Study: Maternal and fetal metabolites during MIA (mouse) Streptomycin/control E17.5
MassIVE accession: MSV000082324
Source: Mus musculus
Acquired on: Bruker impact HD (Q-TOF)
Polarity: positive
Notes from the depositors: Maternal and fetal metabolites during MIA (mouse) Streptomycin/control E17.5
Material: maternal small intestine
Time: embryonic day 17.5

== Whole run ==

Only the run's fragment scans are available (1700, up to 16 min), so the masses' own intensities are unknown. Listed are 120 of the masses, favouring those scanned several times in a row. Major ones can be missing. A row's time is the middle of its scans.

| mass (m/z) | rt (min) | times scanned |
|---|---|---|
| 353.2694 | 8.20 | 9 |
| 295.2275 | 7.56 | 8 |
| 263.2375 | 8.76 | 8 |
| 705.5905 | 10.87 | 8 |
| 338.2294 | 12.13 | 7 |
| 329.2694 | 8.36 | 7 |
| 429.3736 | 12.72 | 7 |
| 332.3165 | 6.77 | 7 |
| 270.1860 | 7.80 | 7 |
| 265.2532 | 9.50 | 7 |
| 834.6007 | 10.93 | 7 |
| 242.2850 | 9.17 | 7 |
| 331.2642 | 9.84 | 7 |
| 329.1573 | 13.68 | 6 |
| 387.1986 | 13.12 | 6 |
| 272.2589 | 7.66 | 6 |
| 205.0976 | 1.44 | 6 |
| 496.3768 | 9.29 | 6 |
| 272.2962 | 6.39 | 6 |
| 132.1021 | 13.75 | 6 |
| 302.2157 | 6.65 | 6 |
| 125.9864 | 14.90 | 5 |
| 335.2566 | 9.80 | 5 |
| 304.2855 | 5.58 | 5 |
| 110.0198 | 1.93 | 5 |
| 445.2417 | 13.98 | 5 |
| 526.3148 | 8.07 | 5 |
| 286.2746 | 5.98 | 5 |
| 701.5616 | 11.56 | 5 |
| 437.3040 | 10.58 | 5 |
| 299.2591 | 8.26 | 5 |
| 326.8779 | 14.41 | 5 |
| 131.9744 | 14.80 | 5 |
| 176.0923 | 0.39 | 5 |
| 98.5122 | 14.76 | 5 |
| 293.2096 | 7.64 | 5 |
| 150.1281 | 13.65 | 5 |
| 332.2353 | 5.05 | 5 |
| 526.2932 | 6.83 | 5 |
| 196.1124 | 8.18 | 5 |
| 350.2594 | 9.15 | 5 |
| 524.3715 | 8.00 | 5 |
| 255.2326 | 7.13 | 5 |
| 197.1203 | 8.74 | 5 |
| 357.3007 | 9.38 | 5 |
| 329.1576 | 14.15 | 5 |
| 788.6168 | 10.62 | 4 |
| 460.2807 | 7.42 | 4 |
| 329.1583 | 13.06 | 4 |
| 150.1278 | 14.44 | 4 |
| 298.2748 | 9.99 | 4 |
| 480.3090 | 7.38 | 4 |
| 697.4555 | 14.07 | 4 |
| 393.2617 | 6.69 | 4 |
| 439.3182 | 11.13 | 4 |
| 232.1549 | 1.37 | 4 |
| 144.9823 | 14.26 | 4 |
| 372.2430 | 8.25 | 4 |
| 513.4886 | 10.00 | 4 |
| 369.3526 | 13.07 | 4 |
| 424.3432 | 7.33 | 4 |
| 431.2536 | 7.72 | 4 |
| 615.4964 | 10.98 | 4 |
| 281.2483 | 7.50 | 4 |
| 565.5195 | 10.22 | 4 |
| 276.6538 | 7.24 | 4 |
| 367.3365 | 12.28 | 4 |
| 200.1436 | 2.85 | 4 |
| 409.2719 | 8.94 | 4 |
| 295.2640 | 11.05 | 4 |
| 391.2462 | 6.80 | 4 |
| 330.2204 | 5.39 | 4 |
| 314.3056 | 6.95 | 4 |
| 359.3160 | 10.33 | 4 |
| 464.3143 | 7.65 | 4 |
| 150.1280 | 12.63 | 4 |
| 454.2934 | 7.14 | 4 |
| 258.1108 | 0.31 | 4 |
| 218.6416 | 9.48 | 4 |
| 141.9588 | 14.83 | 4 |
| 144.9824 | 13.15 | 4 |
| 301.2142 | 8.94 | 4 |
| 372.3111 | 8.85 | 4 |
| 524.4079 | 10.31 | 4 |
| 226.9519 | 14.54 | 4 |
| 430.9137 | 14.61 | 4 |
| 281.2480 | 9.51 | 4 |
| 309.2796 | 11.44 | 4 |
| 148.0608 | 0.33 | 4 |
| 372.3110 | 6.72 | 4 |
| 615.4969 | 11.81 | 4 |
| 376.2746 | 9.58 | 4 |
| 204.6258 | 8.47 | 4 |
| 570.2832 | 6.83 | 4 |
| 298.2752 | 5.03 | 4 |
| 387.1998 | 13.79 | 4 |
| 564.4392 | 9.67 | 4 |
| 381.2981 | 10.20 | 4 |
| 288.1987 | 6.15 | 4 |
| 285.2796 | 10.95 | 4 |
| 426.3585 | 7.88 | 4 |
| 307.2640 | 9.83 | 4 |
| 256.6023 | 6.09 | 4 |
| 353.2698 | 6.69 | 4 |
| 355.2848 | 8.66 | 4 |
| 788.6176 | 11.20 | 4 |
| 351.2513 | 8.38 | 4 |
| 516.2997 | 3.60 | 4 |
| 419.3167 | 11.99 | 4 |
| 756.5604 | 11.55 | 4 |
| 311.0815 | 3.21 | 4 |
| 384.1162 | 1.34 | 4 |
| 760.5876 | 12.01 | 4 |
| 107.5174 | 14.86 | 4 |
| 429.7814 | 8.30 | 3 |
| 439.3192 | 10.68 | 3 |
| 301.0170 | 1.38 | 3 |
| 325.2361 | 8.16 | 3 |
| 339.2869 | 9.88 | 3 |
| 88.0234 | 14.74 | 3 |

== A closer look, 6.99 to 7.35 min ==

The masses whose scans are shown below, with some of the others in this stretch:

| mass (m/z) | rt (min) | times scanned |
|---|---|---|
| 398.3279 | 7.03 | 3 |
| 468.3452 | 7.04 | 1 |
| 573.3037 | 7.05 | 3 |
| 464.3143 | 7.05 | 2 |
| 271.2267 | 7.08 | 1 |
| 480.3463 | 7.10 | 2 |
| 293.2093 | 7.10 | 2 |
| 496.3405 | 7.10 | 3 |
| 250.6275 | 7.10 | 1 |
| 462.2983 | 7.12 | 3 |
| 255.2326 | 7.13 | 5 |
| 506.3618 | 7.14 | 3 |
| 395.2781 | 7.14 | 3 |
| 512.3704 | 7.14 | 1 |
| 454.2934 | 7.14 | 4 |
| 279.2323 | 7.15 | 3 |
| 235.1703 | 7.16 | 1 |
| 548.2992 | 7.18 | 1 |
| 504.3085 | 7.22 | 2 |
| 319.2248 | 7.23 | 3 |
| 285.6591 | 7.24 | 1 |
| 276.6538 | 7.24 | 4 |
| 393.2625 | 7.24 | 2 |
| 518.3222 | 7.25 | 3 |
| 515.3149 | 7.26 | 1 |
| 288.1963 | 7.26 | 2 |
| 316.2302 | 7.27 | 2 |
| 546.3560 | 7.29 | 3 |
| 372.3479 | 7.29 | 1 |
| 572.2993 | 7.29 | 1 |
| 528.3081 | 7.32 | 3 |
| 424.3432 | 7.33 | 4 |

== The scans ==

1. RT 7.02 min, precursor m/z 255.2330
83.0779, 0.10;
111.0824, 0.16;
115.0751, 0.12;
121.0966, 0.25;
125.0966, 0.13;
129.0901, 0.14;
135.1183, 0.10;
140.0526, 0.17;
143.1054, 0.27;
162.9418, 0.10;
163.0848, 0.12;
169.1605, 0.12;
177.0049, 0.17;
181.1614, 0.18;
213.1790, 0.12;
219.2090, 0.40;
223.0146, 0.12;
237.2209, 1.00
Best ion formula, uncertain: C16H31O2+.

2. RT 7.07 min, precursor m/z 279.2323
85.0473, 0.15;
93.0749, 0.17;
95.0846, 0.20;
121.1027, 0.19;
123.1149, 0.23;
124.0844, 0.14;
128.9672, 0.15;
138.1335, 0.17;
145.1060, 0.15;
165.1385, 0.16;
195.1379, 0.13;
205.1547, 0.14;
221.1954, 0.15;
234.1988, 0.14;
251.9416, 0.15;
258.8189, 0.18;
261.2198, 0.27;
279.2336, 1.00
Best ion formula, uncertain: C18H31O2+. Much of the strong signal is not assigned to this ion.

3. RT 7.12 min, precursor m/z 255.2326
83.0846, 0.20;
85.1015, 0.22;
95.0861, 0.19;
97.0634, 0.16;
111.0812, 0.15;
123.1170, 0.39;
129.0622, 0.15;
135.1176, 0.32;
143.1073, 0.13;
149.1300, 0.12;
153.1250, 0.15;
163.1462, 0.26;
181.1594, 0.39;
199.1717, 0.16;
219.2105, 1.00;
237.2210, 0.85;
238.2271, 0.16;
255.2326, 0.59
Ion formula C16H31O2+; adduct and structure open.
Annotated peaks: 255.2326: precursor; 237.2210: C16H29O+; 219.2105: C16H27+; 181.1594: C12H21O+; 143.1073: C8H15O2+; 135.1176: C10H15+; 123.1170: C9H15+; 111.0812: C7H11O+; 95.0861: C7H11+; 85.1015: C6H13+

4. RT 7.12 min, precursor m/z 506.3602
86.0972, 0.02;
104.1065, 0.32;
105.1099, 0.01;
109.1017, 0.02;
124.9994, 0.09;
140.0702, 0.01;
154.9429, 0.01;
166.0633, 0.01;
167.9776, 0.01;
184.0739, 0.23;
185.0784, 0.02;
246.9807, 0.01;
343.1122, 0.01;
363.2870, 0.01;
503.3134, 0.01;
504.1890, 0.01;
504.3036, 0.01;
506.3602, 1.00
Lipid LPC O-18:2 (C26H52NO6P, [M+H]+); chains and positions are not fixed.
Annotated peaks: 506.3602: precursor; 184.0739: C5H15NO4P+; 140.0702: C7H10NO2+; 124.9994: C2H6O4P+; 109.1017: C8H13+; 104.1065: C5H14NO+; 86.0972: C5H12N+

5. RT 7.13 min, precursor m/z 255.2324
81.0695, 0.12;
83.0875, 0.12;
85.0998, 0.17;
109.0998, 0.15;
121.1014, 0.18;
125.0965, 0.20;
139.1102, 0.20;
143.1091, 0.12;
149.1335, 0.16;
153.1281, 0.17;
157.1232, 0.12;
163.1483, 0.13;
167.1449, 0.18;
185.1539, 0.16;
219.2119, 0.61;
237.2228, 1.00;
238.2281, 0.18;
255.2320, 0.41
Ion formula C16H31O2+; adduct and structure open.

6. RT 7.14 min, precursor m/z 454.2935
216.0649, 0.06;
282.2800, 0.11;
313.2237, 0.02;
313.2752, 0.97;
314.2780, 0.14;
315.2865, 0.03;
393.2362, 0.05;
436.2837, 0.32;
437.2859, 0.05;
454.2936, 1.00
lysophosphatidylethanolamine; LPE 16:0; C21H44NO7P; [M+H]+.
Annotated peaks: 454.2936: precursor; 436.2837: C21H43NO6P+; 313.2752: C19H37O3+; 282.2800: C18H36NO+

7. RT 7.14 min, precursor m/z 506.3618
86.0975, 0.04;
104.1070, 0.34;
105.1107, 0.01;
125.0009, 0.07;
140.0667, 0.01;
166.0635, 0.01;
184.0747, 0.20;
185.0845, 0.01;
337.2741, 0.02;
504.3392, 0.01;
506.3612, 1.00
A weak lead: LPC O-18:2, C26H52NO6P, [M+H]+. A better scan would help confirm this.
Annotated peaks: 506.3612: precursor; 337.2741: C21H37O3+; 125.0009: C2H6O4P+; 104.1070: C5H14NO+; 86.0975: C5H12N+

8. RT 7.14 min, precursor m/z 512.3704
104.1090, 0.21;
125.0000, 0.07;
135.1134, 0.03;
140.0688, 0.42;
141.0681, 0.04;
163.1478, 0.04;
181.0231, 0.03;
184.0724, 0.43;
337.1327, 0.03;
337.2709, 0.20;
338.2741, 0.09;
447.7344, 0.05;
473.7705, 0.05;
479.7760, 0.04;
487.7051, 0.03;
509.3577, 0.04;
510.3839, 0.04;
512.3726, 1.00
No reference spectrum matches. No formula scored well. Low-mass fragments fit 163.1478 C12H19+, 135.1134 C5H15N2O2+.

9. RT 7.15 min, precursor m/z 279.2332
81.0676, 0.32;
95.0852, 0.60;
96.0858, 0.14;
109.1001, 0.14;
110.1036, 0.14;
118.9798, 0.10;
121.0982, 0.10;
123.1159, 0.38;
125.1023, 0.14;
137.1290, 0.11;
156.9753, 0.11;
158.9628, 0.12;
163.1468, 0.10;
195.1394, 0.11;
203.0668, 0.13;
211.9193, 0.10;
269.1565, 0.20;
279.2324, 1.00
Best ion formula, uncertain: C18H31O2+.

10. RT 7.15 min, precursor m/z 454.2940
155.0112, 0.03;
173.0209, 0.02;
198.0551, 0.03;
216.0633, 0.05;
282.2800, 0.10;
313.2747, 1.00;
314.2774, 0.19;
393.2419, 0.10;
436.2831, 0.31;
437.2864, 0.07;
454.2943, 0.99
Level 3: LPE 16:0 | C21H44NO7P | [M+H]+.
Annotated peaks: 454.2943: precursor; 436.2831: C21H43NO6P+; 393.2419: C19H38O6P+; 313.2747: C19H37O3+; 282.2800: C18H36NO+; 216.0633: C5H15NO6P+

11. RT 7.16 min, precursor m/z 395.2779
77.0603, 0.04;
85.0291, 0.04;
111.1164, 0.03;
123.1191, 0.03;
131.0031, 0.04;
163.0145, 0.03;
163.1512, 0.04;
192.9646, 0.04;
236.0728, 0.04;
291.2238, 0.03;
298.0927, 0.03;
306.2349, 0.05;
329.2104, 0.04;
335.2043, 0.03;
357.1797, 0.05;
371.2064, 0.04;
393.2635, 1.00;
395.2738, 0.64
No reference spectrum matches. Tentative formulas, best first: C23H39O5+, score 0.18.

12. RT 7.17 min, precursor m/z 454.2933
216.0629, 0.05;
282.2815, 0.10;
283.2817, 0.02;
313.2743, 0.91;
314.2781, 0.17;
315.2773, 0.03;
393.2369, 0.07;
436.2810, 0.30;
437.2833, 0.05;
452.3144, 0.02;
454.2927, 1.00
lysophosphatidylethanolamine; LPE 16:0; C21H44NO7P; [M+H]+. Branching and the place of the chain on the backbone are not determined.
Annotated peaks: 454.2927: precursor; 436.2810: C21H43NO6P+; 313.2743: C19H37O3+; 216.0629: C5H15NO6P+

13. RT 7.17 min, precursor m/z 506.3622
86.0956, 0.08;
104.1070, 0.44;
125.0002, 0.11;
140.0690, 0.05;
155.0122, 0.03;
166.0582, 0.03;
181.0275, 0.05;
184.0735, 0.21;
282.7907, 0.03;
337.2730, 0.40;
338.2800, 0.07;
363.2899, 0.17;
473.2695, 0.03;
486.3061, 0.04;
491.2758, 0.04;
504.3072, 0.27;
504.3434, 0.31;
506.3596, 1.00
Likely the lipid LPC O-18:2 (C26H52NO6P, [M+H]+).
Annotated peaks: 506.3596: precursor; 363.2899: C23H39O3+; 337.2730: C21H37O3+; 184.0735: C5H15NO4P+; 125.0002: C2H6O4P+; 104.1070: C5H14NO+; 86.0956: C5H12N+

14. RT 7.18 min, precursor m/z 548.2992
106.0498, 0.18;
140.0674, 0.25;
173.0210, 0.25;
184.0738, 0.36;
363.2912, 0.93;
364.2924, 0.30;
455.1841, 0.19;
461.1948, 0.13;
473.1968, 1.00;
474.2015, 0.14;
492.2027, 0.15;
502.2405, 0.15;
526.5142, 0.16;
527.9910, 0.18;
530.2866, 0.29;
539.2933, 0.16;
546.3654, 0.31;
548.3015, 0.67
Best ion formula, uncertain: C26H47NO9P+.

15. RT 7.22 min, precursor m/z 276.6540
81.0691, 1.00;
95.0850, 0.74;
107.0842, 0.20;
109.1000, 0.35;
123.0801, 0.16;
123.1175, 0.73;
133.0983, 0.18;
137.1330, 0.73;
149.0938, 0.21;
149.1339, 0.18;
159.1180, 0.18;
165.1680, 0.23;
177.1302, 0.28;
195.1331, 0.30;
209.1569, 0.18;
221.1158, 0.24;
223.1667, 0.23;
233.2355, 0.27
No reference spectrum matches. No formula scored well.

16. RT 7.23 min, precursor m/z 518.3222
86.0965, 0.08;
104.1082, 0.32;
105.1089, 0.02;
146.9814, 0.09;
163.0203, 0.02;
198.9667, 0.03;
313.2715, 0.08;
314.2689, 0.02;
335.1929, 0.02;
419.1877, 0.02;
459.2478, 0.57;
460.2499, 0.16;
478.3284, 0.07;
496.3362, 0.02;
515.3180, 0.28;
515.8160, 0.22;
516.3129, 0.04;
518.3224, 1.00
Ion formula C24H50NNaO7P+; adduct and structure open. A better scan would help confirm this.

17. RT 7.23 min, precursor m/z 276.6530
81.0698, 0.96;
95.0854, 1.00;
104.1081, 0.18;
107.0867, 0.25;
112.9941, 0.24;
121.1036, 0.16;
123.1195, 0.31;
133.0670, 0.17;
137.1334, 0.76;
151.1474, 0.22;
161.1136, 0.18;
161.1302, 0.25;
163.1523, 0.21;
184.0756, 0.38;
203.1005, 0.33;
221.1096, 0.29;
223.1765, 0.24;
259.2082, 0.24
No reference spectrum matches. No formula scored well.

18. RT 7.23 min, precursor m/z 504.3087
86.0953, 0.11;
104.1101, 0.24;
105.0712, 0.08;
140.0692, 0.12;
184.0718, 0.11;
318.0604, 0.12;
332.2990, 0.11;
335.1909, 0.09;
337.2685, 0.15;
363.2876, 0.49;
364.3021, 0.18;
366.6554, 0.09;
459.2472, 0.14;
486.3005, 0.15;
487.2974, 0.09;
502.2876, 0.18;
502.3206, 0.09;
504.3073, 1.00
Ion formula C25H47NO7P+; adduct and structure open. A better scan would help confirm this.

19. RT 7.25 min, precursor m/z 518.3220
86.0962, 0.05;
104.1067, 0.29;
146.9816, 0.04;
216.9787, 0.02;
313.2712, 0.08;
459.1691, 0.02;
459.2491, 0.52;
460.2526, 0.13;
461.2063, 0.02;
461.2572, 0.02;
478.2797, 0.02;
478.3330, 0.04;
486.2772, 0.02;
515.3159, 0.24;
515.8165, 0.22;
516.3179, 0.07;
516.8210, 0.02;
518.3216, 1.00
Likely the lipid LPC 16:0 (C24H50NO7P, [M+Na]+). A better scan would help confirm this.
Annotated peaks: 518.3216: precursor; 459.2491: C21H41NaO7P+; 146.9816: C2H5NaO4P+; 104.1067: C5H14NO+; 86.0962: C5H12N+

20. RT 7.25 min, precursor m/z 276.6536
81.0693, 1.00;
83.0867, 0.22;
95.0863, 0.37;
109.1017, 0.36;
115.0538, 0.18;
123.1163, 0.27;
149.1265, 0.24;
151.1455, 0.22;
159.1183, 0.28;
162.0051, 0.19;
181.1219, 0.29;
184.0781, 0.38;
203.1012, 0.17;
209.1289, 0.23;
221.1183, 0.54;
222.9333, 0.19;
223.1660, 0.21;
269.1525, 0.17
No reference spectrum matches. No formula scored well.

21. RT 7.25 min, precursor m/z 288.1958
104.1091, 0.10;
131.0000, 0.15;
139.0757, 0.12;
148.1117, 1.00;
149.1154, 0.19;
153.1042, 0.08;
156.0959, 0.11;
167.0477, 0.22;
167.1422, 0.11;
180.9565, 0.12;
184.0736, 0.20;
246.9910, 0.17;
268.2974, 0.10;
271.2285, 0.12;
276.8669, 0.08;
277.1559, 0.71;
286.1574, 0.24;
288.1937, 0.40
Best ion formula, uncertain: C18H26NO2+. Much of the strong signal is not assigned to this ion.

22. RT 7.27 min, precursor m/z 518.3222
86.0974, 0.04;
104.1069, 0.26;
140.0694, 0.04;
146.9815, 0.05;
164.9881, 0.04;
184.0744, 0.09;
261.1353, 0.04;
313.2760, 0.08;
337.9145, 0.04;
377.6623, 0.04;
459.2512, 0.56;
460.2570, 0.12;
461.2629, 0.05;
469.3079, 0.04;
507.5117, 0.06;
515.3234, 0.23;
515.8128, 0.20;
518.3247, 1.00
Ion formula C24H50NNaO7P+; adduct and structure open.

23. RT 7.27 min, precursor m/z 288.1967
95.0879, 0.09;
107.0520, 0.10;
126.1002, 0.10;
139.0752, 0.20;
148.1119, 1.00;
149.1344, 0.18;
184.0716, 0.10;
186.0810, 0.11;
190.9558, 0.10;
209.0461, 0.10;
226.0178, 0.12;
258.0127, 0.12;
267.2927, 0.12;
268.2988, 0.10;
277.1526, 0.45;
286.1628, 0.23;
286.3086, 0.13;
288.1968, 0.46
Best ion formula, uncertain: C18H26NO2+.

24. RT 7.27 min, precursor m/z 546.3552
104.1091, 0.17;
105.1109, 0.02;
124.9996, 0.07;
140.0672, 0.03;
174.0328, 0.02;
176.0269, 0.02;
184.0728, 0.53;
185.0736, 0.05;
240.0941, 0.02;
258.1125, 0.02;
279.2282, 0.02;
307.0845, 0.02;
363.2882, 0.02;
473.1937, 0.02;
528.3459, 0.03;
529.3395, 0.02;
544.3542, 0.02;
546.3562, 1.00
Ion C28H53NO7P+, likely [M+H]+ of C28H52NO7P; structure open. Class: Glycerophospholipids.
Annotated peaks: 528.3459: C28H51NO6P+; 363.2882: C23H39O3+; 258.1125: C15H16NO3+; 184.0728: C5H15NO4P+; 124.9996: C2H6O4P+

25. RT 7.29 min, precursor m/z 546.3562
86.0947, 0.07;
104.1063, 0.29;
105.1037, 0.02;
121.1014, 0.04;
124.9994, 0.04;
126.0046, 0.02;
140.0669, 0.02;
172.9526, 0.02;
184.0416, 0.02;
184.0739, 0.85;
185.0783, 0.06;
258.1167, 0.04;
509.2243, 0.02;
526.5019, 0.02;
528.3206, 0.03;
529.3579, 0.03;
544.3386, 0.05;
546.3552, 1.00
Level 3: LPC 20:3 | C28H52NO7P | [M+H]+.
Annotated peaks: 546.3552: precursor; 184.0739: C5H15NO4P+; 124.9994: C2H6O4P+; 121.1014: C9H13+; 104.1063: C5H14NO+

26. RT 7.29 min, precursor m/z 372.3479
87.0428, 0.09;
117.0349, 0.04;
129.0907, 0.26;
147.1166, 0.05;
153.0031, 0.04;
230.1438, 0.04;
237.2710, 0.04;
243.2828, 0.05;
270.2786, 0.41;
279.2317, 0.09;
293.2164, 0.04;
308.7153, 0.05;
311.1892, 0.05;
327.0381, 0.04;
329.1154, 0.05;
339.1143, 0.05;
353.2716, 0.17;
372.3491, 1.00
Best ion formula, uncertain: C22H46NO3+.

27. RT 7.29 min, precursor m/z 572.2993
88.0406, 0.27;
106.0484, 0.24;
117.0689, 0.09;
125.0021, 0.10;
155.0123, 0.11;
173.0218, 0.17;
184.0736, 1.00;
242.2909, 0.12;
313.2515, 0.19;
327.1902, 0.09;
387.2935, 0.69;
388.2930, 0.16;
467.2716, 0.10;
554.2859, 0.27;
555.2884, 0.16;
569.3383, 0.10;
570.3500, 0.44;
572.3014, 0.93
Likely the lipid LPS 22:5 (C28H46NO9P, [M+H]+).

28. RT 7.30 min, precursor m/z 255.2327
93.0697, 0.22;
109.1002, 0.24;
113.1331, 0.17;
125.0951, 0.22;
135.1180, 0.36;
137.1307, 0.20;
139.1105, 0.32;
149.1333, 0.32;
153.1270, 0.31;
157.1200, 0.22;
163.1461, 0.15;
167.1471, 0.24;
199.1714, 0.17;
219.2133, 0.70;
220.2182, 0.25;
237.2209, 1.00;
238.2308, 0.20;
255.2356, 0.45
Ion formula C16H31O2+; adduct and structure open.

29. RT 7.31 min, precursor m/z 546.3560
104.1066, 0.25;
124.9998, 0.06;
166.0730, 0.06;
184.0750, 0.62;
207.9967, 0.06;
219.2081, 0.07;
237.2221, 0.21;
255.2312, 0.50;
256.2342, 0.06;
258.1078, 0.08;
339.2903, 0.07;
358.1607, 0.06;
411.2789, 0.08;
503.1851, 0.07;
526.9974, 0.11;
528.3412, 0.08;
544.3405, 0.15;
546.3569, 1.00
Lipid: LPC 20:3 (C28H52NO7P, [M+H]+).
Annotated peaks: 546.3569: precursor; 411.2789: C26H37NO3+•; 339.2903: C21H39O3+; 255.2312: C16H31O2+; 237.2221: C16H29O+; 184.0750: C12H10NO+; 124.9998: C2H6O4P+; 104.1066: C5H14NO+

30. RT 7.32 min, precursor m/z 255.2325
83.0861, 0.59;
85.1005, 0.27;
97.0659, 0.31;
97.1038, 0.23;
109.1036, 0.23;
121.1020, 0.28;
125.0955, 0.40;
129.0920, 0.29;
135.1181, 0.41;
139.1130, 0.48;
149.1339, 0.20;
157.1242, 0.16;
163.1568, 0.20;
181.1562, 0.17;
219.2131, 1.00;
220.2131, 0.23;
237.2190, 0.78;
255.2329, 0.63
Ion formula C16H31O2+; adduct and structure open.

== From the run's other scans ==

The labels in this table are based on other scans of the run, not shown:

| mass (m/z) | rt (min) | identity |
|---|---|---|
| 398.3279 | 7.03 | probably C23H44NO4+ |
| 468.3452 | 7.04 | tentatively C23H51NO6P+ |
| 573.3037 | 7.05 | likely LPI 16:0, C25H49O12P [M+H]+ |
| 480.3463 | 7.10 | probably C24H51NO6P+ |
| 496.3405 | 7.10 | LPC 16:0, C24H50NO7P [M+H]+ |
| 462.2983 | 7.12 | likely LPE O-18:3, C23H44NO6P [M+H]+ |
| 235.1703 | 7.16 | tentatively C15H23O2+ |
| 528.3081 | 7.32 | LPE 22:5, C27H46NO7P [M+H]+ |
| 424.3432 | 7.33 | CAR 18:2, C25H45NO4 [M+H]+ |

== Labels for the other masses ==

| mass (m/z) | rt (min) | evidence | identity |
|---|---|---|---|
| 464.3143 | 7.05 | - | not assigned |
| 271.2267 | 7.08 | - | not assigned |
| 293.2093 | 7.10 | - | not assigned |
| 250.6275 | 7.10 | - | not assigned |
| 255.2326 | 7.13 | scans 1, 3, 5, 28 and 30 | tentatively C16H31O2+ |
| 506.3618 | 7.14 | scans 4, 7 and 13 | LPC O-18:2, C26H52NO6P [M+H]+ |
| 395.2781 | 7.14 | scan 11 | not assigned |
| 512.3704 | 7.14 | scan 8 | not assigned |
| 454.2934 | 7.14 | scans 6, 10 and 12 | LPE 16:0, C21H44NO7P [M+H]+ |
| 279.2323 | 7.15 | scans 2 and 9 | tentatively C18H31O2+ (the spectrum may be mixed) |
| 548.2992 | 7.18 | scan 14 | tentatively C26H47NO9P+ |
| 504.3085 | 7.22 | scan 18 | probably C25H47NO7P+ |
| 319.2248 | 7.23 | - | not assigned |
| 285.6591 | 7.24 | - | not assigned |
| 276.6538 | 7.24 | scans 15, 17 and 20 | not assigned |
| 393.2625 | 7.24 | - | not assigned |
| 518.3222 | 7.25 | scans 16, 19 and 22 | likely LPC 16:0, C24H50NO7P [M+Na]+ |
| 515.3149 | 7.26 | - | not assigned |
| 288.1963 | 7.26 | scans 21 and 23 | tentatively C18H26NO2+ (the spectrum may be mixed) |
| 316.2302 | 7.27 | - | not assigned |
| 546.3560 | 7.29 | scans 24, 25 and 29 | LPC 20:3, C28H52NO7P [M+H]+ |
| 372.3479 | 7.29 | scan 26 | tentatively C22H46NO3+ |
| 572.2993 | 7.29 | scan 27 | likely LPS 22:5, C28H46NO9P [M+H]+ |